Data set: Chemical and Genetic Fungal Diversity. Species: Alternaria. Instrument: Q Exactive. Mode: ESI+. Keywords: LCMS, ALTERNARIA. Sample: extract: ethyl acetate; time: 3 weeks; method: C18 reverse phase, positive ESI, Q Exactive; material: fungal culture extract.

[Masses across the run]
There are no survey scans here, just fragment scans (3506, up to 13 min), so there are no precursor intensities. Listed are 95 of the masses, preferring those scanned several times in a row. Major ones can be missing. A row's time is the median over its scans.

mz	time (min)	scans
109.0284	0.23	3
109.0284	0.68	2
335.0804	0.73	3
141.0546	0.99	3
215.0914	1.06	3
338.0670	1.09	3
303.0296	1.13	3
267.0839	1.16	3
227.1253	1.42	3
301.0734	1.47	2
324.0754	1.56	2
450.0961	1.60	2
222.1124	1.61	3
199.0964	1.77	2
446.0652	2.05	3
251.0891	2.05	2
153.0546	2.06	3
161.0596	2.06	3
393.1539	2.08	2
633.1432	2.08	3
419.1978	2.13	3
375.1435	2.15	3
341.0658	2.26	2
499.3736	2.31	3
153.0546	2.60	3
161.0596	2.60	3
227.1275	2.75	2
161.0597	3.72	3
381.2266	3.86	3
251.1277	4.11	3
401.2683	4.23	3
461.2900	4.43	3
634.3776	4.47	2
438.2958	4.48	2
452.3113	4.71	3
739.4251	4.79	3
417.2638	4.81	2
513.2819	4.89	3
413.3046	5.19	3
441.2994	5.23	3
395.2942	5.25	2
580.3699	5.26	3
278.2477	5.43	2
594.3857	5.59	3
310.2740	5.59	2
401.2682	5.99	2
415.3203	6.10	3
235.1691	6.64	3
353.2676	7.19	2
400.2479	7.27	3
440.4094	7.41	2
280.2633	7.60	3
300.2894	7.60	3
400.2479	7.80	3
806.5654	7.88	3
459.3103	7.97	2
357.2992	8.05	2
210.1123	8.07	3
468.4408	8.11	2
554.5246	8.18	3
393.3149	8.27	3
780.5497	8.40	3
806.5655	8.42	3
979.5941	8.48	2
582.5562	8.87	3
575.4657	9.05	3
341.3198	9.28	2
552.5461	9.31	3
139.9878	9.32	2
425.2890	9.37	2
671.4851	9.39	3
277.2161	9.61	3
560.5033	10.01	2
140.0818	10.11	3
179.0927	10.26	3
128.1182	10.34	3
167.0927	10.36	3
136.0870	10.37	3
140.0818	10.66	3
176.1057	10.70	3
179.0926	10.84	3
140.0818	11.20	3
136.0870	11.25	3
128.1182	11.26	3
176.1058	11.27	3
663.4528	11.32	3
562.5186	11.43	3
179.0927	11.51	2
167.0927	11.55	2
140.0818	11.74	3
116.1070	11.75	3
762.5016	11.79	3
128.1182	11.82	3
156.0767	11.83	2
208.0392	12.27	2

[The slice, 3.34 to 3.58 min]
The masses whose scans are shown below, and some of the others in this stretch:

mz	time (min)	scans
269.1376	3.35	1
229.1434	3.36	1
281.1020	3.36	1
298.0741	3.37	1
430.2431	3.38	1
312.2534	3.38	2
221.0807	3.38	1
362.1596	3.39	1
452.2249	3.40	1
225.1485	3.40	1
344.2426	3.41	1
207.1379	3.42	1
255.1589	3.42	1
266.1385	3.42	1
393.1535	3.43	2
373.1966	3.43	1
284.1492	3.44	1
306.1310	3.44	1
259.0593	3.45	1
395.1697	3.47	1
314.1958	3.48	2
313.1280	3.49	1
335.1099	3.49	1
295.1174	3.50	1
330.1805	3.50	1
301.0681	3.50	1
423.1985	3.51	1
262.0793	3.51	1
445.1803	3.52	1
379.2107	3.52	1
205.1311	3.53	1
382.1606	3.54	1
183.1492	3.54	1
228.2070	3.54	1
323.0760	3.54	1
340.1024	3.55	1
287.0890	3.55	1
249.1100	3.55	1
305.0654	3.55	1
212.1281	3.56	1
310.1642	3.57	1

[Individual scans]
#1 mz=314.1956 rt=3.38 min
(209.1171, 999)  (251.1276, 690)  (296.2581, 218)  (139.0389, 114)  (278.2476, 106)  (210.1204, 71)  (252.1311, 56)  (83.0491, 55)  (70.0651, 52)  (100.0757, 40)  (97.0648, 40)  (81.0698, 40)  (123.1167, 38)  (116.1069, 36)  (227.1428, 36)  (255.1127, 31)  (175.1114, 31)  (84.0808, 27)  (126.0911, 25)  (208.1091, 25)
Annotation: C16H28NO5+; most likely C16H24O5 as [M+NH4]+. No structure assigned. Estimated probability 0.81.
Peak assignments: 251.1276 C14H19O4+; 209.1171 C12H17O3+; 139.0389 C7H7O3+; 83.0491 C5H7O+

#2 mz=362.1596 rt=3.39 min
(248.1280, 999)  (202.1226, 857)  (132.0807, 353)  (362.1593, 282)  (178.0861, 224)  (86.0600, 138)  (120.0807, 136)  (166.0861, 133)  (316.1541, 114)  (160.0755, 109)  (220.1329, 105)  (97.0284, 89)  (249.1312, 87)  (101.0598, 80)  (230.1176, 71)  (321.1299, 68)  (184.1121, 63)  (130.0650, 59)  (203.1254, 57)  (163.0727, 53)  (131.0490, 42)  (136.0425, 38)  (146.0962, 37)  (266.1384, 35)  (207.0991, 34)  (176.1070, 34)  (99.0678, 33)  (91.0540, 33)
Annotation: C19H24NO6+; most likely C19H23NO6 as [M+H]+. No structure assigned. Estimated probability 0.98.
Peak assignments: 362.1593 C19H24NO6+ precursor; 316.1541 C18H22NO4+; 248.1280 C14H18NO3+; 230.1176 C14H16NO2+; 220.1329 C13H18NO2+; 202.1226 C13H16NO+; 184.1121 C13H14N+; 178.0861 C10H12NO2+; 166.0861 C9H12NO2+; 160.0755 C10H10NO+; 132.0807 C9H10N+; 131.0490 C9H7O+; 130.0650 C9H8N+; 120.0807 C8H10N+; 101.0598 C5H9O2+; 97.0284 C5H5O2+; 86.0600 C4H8NO+

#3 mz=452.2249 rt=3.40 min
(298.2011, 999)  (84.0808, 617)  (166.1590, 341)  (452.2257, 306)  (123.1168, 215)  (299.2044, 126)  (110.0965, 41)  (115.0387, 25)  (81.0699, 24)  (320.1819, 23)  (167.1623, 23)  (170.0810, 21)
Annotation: [M+Na]+ of C21H35NO8; best candidate, uncertain: COC(=O)CCC(=O)OCCN1C(C)(C)CC(OC(=O)CCC(=O)OC)CC1(C)C. Estimated probability 0.52.
Ranked candidates for C21H35NO8 [M+Na]+: COC(=O)CCC(=O)OCCN1C(C)(C)CC(OC(=O)CCC(=O)OC)CC1(C)C (0.52); something else (0.48)
Peak assignments: 452.2257 C21H35NNaO8+ precursor; 298.2011 C16H28NO4+; 166.1590 C11H20N+; 123.1168 C9H15+; 110.0965 C7H12N+; 84.0808 C5H10N+

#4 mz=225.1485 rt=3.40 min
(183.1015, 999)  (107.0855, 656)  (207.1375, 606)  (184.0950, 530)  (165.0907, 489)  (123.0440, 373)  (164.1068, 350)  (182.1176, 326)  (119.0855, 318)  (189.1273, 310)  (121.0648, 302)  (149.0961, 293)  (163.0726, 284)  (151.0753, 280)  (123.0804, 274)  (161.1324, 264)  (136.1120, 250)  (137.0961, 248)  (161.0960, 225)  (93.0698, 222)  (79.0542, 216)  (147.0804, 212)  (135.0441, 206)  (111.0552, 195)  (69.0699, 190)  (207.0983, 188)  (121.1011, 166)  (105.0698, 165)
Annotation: The ion is C13H21O3+. Estimated probability 1.00.
Peak assignments: 207.1375 C13H19O2+; 189.1273 C13H17O+; 183.1015 C10H15O3+; 165.0907 C10H13O2+; 161.1324 C12H17+; 161.0960 C11H13O+; 151.0753 C9H11O2+; 149.0961 C10H13O+; 147.0804 C10H11O+; 137.0961 C9H13O+; 123.0804 C8H11O+; 123.0440 C7H7O2+; 121.0648 C8H9O+; 119.0855 C9H11+; 107.0855 C8H11+; 105.0698 C8H9+; 93.0698 C7H9+; 79.0542 C6H7+; 69.0699 C5H9+

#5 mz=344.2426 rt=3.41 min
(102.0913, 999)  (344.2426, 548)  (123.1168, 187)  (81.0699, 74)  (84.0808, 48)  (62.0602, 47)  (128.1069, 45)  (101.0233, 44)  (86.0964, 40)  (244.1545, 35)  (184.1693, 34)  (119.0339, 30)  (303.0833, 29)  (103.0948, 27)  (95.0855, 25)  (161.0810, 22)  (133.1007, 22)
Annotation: C18H34NO5+; most likely C18H33NO5 as [M+H]+. No structure assigned. Estimated probability 0.95.
Ranked candidates for C18H33NO5 [M+H]+: CCCOC(=O)CCC(=O)OC1CC(C)(C)N(CCO)C(C)(C)C1 (in silico) (0.07); CC(C)OC(=O)CCC(=O)OC1CC(C)(C)N(CCO)C(C)(C)C1 (in silico) (0.04); something else (0.89)
Peak assignments: 344.2426 C18H34NO5+ precursor; 128.1069 C7H14NO+; 123.1168 C9H15+; 102.0913 C5H12NO+; 101.0233 C4H5O3+; 86.0964 C5H12N+; 84.0808 C5H10N+; 81.0699 C6H9+; 62.0602 C2H8NO+

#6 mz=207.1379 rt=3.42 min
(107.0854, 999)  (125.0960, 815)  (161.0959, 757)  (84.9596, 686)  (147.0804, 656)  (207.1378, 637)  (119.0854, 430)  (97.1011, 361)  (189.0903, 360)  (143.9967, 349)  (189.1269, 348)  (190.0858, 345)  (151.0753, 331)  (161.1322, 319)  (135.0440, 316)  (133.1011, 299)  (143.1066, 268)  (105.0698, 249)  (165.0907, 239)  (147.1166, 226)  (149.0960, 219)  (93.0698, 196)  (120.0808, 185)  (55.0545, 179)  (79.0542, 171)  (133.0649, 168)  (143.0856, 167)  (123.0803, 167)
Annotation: Level 4: C13H19O2+.
Peak assignments: 207.1378 C13H19O2+ precursor; 189.1269 C13H17O+; 165.0907 C10H13O2+; 161.1322 C12H17+; 161.0959 C11H13O+; 151.0753 C9H11O2+; 149.0960 C10H13O+; 147.1166 C11H15+; 147.0804 C10H11O+; 143.1066 C8H15O2+; 143.0856 C11H11+; 135.0440 C8H7O2+; 133.1011 C10H13+; 133.0649 C9H9O+; 125.0960 C8H13O+; 123.0803 C8H11O+; 119.0854 C9H11+; 107.0854 C8H11+; 105.0698 C8H9+; 97.1011 C7H13+; 93.0698 C7H9+; 79.0542 C6H7+; 55.0545 C4H7+

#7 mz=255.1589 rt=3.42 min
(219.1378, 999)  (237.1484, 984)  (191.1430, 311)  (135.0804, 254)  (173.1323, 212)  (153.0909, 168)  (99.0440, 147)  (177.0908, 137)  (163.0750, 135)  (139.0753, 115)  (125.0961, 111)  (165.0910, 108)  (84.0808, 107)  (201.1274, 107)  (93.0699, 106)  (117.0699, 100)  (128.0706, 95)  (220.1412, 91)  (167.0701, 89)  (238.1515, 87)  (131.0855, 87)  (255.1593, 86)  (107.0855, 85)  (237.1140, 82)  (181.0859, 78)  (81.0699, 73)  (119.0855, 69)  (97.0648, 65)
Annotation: Formula only (level 4): ion C14H23O4+; adduct uncertain.
Peak assignments: 255.1593 C14H23O4+ precursor; 237.1484 C14H21O3+; 219.1378 C14H19O2+; 201.1274 C14H17O+; 191.1430 C13H19O+; 181.0859 C10H13O3+; 177.0908 C11H13O2+; 173.1323 C13H17+; 167.0701 C9H11O3+; 165.0910 C10H13O2+; 153.0909 C9H13O2+; 139.0753 C8H11O2+; 135.0804 C9H11O+; 131.0855 C10H11+; 125.0961 C8H13O+; 119.0855 C9H11+; 117.0699 C9H9+; 107.0855 C8H11+; 99.0440 C5H7O2+; 97.0648 C6H9O+; 93.0699 C7H9+; 81.0699 C6H9+

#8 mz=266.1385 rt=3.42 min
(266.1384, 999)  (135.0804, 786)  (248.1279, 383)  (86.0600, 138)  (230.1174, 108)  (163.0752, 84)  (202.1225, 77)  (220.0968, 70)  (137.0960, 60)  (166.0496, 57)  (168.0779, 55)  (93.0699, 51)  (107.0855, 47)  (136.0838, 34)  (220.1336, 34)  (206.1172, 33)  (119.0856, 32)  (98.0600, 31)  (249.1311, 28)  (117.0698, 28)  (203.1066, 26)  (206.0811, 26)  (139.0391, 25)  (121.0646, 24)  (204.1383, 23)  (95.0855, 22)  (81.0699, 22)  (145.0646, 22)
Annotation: The ion is C14H20NO4+. Estimated probability 1.00.
Peak assignments: 266.1384 C14H20NO4+ precursor; 248.1279 C14H18NO3+; 230.1174 C14H16NO2+; 220.1336 C13H18NO2+; 220.0968 C12H14NO3+; 206.1172 C12H16NO2+; 202.1225 C13H16NO+; 166.0496 C8H8NO3+; 163.0752 C10H11O2+; 137.0960 C9H13O+; 135.0804 C9H11O+; 119.0856 C9H11+; 107.0855 C8H11+; 93.0699 C7H9+; 86.0600 C4H8NO+

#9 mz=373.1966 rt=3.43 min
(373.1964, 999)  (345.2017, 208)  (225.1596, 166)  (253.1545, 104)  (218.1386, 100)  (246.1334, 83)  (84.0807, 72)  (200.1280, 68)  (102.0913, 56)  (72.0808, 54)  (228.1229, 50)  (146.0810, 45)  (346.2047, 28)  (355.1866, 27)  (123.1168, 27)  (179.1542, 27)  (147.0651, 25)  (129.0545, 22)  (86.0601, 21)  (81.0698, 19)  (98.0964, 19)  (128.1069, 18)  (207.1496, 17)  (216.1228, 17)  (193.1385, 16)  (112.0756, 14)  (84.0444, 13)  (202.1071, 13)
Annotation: The ion is C17H29N2O7+. Estimated probability 0.93.
Peak assignments: 373.1964 C17H29N2O7+ precursor; 355.1866 C17H27N2O6+; 345.2017 C16H29N2O6+; 253.1545 C13H21N2O3+; 246.1334 C11H20NO5+; 228.1229 C11H18NO4+; 225.1596 C12H21N2O2+; 218.1386 C10H20NO4+; 216.1228 C10H18NO4+; 207.1496 C12H19N2O+; 202.1071 C9H16NO4+; 200.1280 C10H18NO3+; 179.1542 C11H19N2+; 147.0651 C6H11O4+; 146.0810 C6H12NO3+; 129.0545 C6H9O3+; 128.1069 C7H14NO+; 123.1168 C9H15+; 112.0756 C6H10NO+; 102.0913 C5H12NO+; 98.0964 C6H12N+; 86.0601 C4H8NO+; 84.0807 C5H10N+; 84.0444 C4H6NO+; 81.0698 C6H9+; 72.0808 C4H10N+

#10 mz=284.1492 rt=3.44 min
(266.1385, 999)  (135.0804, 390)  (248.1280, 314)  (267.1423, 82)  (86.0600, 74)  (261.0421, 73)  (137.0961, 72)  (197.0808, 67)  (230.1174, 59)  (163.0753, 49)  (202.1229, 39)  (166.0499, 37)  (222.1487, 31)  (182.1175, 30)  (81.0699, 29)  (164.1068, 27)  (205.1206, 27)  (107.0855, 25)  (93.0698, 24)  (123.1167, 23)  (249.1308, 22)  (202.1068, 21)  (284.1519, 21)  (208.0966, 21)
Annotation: The ion is C14H22NO5+. Estimated probability 0.99.
Peak assignments: 284.1519 C14H22NO5+ precursor; 266.1385 C14H20NO4+; 248.1280 C14H18NO3+; 230.1174 C14H16NO2+; 197.0808 C10H13O4+; 163.0753 C10H11O2+; 137.0961 C9H13O+; 135.0804 C9H11O+; 86.0600 C4H8NO+

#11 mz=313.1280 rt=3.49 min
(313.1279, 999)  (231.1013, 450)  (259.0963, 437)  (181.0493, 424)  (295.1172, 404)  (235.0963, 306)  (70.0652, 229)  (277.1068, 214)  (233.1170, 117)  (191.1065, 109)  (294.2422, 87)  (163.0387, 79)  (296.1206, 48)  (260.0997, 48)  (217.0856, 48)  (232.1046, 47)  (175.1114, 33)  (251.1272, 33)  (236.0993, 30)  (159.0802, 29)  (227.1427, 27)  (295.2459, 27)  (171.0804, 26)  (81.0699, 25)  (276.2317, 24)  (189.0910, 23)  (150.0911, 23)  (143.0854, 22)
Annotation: Neutral losses: H2O to 295.1172, 2 H2O to 277.1068, 3 H2O to 259.0963. Small ions: 150.0911 C9H12NO+, 81.0699 C6H9+, 70.0652 C4H8N+.

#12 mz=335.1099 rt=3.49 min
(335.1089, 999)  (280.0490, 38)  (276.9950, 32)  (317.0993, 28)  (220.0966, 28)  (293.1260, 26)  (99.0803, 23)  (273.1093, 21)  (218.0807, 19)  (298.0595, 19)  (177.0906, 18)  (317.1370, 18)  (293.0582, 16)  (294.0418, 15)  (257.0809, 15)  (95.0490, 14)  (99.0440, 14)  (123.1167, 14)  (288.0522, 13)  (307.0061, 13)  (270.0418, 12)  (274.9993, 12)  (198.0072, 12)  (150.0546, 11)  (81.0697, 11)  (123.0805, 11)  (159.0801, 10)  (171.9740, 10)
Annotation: Tentative composition C15H20NaO7+.

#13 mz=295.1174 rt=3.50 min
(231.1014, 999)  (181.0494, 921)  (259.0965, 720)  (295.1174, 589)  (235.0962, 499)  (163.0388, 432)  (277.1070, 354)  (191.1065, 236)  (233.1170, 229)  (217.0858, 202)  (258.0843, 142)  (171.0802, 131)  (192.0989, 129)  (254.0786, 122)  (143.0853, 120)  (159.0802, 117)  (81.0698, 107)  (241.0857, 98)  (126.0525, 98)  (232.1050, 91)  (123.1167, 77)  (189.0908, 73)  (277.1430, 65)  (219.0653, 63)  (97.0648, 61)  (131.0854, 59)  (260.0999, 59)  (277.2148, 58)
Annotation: The ion is C15H19O6+. Estimated probability 1.00.
Peak assignments: 295.1174 C15H19O6+ precursor; 277.1070 C15H17O5+; 259.0965 C15H15O4+; 254.0786 C12H14O6+•; 241.0857 C15H13O3+; 235.0962 C13H15O4+; 233.1170 C14H17O3+; 231.1014 C14H15O3+; 219.0653 C12H11O4+; 217.0858 C13H13O3+; 191.1065 C12H15O2+; 189.0908 C12H13O2+; 181.0494 C9H9O4+; 171.0802 C12H11O+; 163.0388 C9H7O3+; 159.0802 C11H11O+; 143.0853 C11H11+; 131.0854 C10H11+; 123.1167 C9H15+; 97.0648 C6H9O+; 81.0698 C6H9+

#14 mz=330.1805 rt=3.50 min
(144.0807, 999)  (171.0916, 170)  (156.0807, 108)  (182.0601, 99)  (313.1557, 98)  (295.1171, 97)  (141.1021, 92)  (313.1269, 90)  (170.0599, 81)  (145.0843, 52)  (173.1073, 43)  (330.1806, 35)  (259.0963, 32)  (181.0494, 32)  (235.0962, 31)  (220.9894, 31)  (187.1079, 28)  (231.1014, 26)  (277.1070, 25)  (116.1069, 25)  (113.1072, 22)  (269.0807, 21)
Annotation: C18H24N3O3+; most likely C18H23N3O3 as [M+H]+. No structure assigned. Estimated probability 0.97.
Ranked candidates for C18H23N3O3 [M+H]+: CC(C)CC(NC(=O)C1Cc2c([nH]c3ccccc23)CN1)C(=O)O (in silico) (0.10); CCC(C)C(NC(=O)C1Cc2c([nH]c3ccccc23)CN1)C(=O)O (in silico) (0.03); something else (0.87)
Peak assignments: 330.1806 C18H24N3O3+ precursor; 182.0601 C12H8NO+; 173.1073 C11H13N2+; 171.0916 C11H11N2+; 170.0599 C11H8NO+; 156.0807 C11H10N+; 144.0807 C10H10N+; 141.1021 C7H13N2O+

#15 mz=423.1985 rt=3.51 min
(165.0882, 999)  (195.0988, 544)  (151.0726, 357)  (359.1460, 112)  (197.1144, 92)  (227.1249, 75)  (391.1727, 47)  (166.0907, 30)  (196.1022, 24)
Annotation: Unknown.

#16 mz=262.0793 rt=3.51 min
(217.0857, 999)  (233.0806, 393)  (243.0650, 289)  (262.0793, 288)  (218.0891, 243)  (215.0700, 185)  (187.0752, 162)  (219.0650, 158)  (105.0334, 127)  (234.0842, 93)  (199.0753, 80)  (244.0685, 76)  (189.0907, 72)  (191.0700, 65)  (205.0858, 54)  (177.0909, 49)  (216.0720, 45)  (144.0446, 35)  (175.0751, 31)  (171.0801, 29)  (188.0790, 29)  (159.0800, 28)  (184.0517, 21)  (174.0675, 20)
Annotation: C14H13O5+; most likely C14H12O5 as [M+H]+. No structure assigned. What was isolated is the M+1 isotope of that ion. Estimated probability 0.84.

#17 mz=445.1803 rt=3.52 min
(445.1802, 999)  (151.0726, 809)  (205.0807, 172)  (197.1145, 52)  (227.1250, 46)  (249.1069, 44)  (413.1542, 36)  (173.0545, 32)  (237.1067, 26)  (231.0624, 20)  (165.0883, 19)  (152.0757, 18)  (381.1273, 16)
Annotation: Unassigned.

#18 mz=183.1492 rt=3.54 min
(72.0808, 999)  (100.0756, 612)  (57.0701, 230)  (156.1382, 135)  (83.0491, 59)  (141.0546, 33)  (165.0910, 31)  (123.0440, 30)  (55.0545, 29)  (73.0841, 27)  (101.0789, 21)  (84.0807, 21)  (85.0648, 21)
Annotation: The ion is C10H19N2O+. Estimated probability 1.00.
Peak assignments: 156.1382 C9H18NO+; 100.0756 C5H10NO+; 83.0491 C5H7O+; 72.0808 C4H10N+; 57.0701 C4H9+

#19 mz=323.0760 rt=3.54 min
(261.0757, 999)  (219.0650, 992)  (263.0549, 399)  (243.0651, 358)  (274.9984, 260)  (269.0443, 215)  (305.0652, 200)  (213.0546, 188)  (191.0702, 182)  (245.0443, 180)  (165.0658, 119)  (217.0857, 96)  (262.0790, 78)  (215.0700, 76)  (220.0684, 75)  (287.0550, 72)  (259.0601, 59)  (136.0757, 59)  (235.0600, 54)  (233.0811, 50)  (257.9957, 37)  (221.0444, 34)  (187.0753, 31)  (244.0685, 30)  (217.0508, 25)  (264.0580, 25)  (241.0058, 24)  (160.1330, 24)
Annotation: C15H15O8+; most likely C15H14O8 as [M+H]+. No structure assigned. Estimated probability 0.99.
Ranked candidates for C15H14O8 [M+H]+: COc1cc(O)c(C(=O)O)c(C2=CC(=O)OC2(C)CC(=O)O)c1 (0.32); COc1cc(O)c2c(c1)C1(CC(=O)O)OC(=O)CC1(C)OC2=O (0.08); COc1cc(O)c2c(c1)C(=CC(=O)O)C(C)(CC(=O)O)OC2=O (0.06); something else (0.54)
Peak assignments: 305.0652 C15H13O7+; 287.0550 C15H11O6+; 269.0443 C15H9O5+; 263.0549 C13H11O6+; 261.0757 C14H13O5+; 259.0601 C14H11O5+; 245.0443 C13H9O5+; 243.0651 C14H11O4+; 235.0600 C12H11O5+; 233.0811 C13H13O4+; 219.0650 C12H11O4+; 217.0857 C13H13O3+; 215.0700 C13H11O3+; 213.0546 C13H9O3+; 191.0702 C11H11O3+

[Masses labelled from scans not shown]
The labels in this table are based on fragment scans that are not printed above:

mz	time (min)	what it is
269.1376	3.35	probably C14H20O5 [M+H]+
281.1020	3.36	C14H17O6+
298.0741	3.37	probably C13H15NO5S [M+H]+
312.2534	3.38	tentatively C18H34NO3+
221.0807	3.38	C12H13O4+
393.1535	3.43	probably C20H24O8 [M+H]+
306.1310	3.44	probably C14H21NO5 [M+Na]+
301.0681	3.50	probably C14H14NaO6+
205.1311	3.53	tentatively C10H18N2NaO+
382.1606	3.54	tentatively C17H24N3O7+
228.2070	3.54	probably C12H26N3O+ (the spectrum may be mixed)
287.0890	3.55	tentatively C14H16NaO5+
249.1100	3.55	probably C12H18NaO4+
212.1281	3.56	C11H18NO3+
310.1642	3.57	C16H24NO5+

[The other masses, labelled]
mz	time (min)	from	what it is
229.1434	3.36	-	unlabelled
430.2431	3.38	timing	probably [M+H]+ of the molecule that gives 452.2249 (C21H35NO8), usually a lab contaminant
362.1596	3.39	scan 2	probably C19H23NO6 [M+H]+
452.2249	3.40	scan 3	tentatively COC(=O)CCC(=O)OCCN1C(C)(C)CC(OC(=O)CCC(=O)OC)CC1(C)C, C21H35NO8 [M+Na]+, usually a lab contaminant
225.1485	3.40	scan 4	C13H21O3+
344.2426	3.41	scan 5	probably C18H33NO5 [M+H]+
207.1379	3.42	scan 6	C13H19O2+
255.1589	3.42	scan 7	C14H23O4+
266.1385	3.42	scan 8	C14H20NO4+
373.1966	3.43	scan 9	C17H29N2O7+
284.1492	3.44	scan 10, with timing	probably [M+H]+ of the molecule that gives 306.1310 (C14H21NO5)
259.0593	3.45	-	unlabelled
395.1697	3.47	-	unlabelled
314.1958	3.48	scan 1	probably C16H24O5 [M+NH4]+
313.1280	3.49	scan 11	unlabelled
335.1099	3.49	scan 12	tentatively C15H20NaO7+
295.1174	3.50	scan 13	C15H19O6+
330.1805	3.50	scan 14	probably C18H23N3O3 [M+H]+
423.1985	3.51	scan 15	unlabelled
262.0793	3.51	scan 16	perhaps an isotope peak of C14H13O5+
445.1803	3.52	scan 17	unlabelled
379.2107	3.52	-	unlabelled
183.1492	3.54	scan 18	C10H19N2O+
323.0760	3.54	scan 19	probably C15H14O8 [M+H]+
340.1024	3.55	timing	probably [M+NH4]+ of the molecule that gives 323.0760 (C15H14O8)
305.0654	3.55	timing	probably [M+H-H2O]+ of the molecule that gives 323.0760 (C15H14O8)

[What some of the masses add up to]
- At 3.40 min, 2 masses probably come from one molecule, tentatively COC(=O)CCC(=O)OCCN1C(C)(C)CC(OC(=O)CCC(=O)OC)CC1(C)C (C21H35NO8), usually a lab contaminant: 452.2249 [M+Na]+ and 430.2431 [M+H]+.
- At 3.44 min, 2 masses probably come from one molecule, C14H21NO5: 306.1310 [M+Na]+ and 284.1492 [M+H]+.
- At 3.54 min, 3 masses probably come from one molecule, C15H14O8: 323.0760 [M+H]+, 340.1024 [M+NH4]+ and 305.0654 [M+H-H2O]+.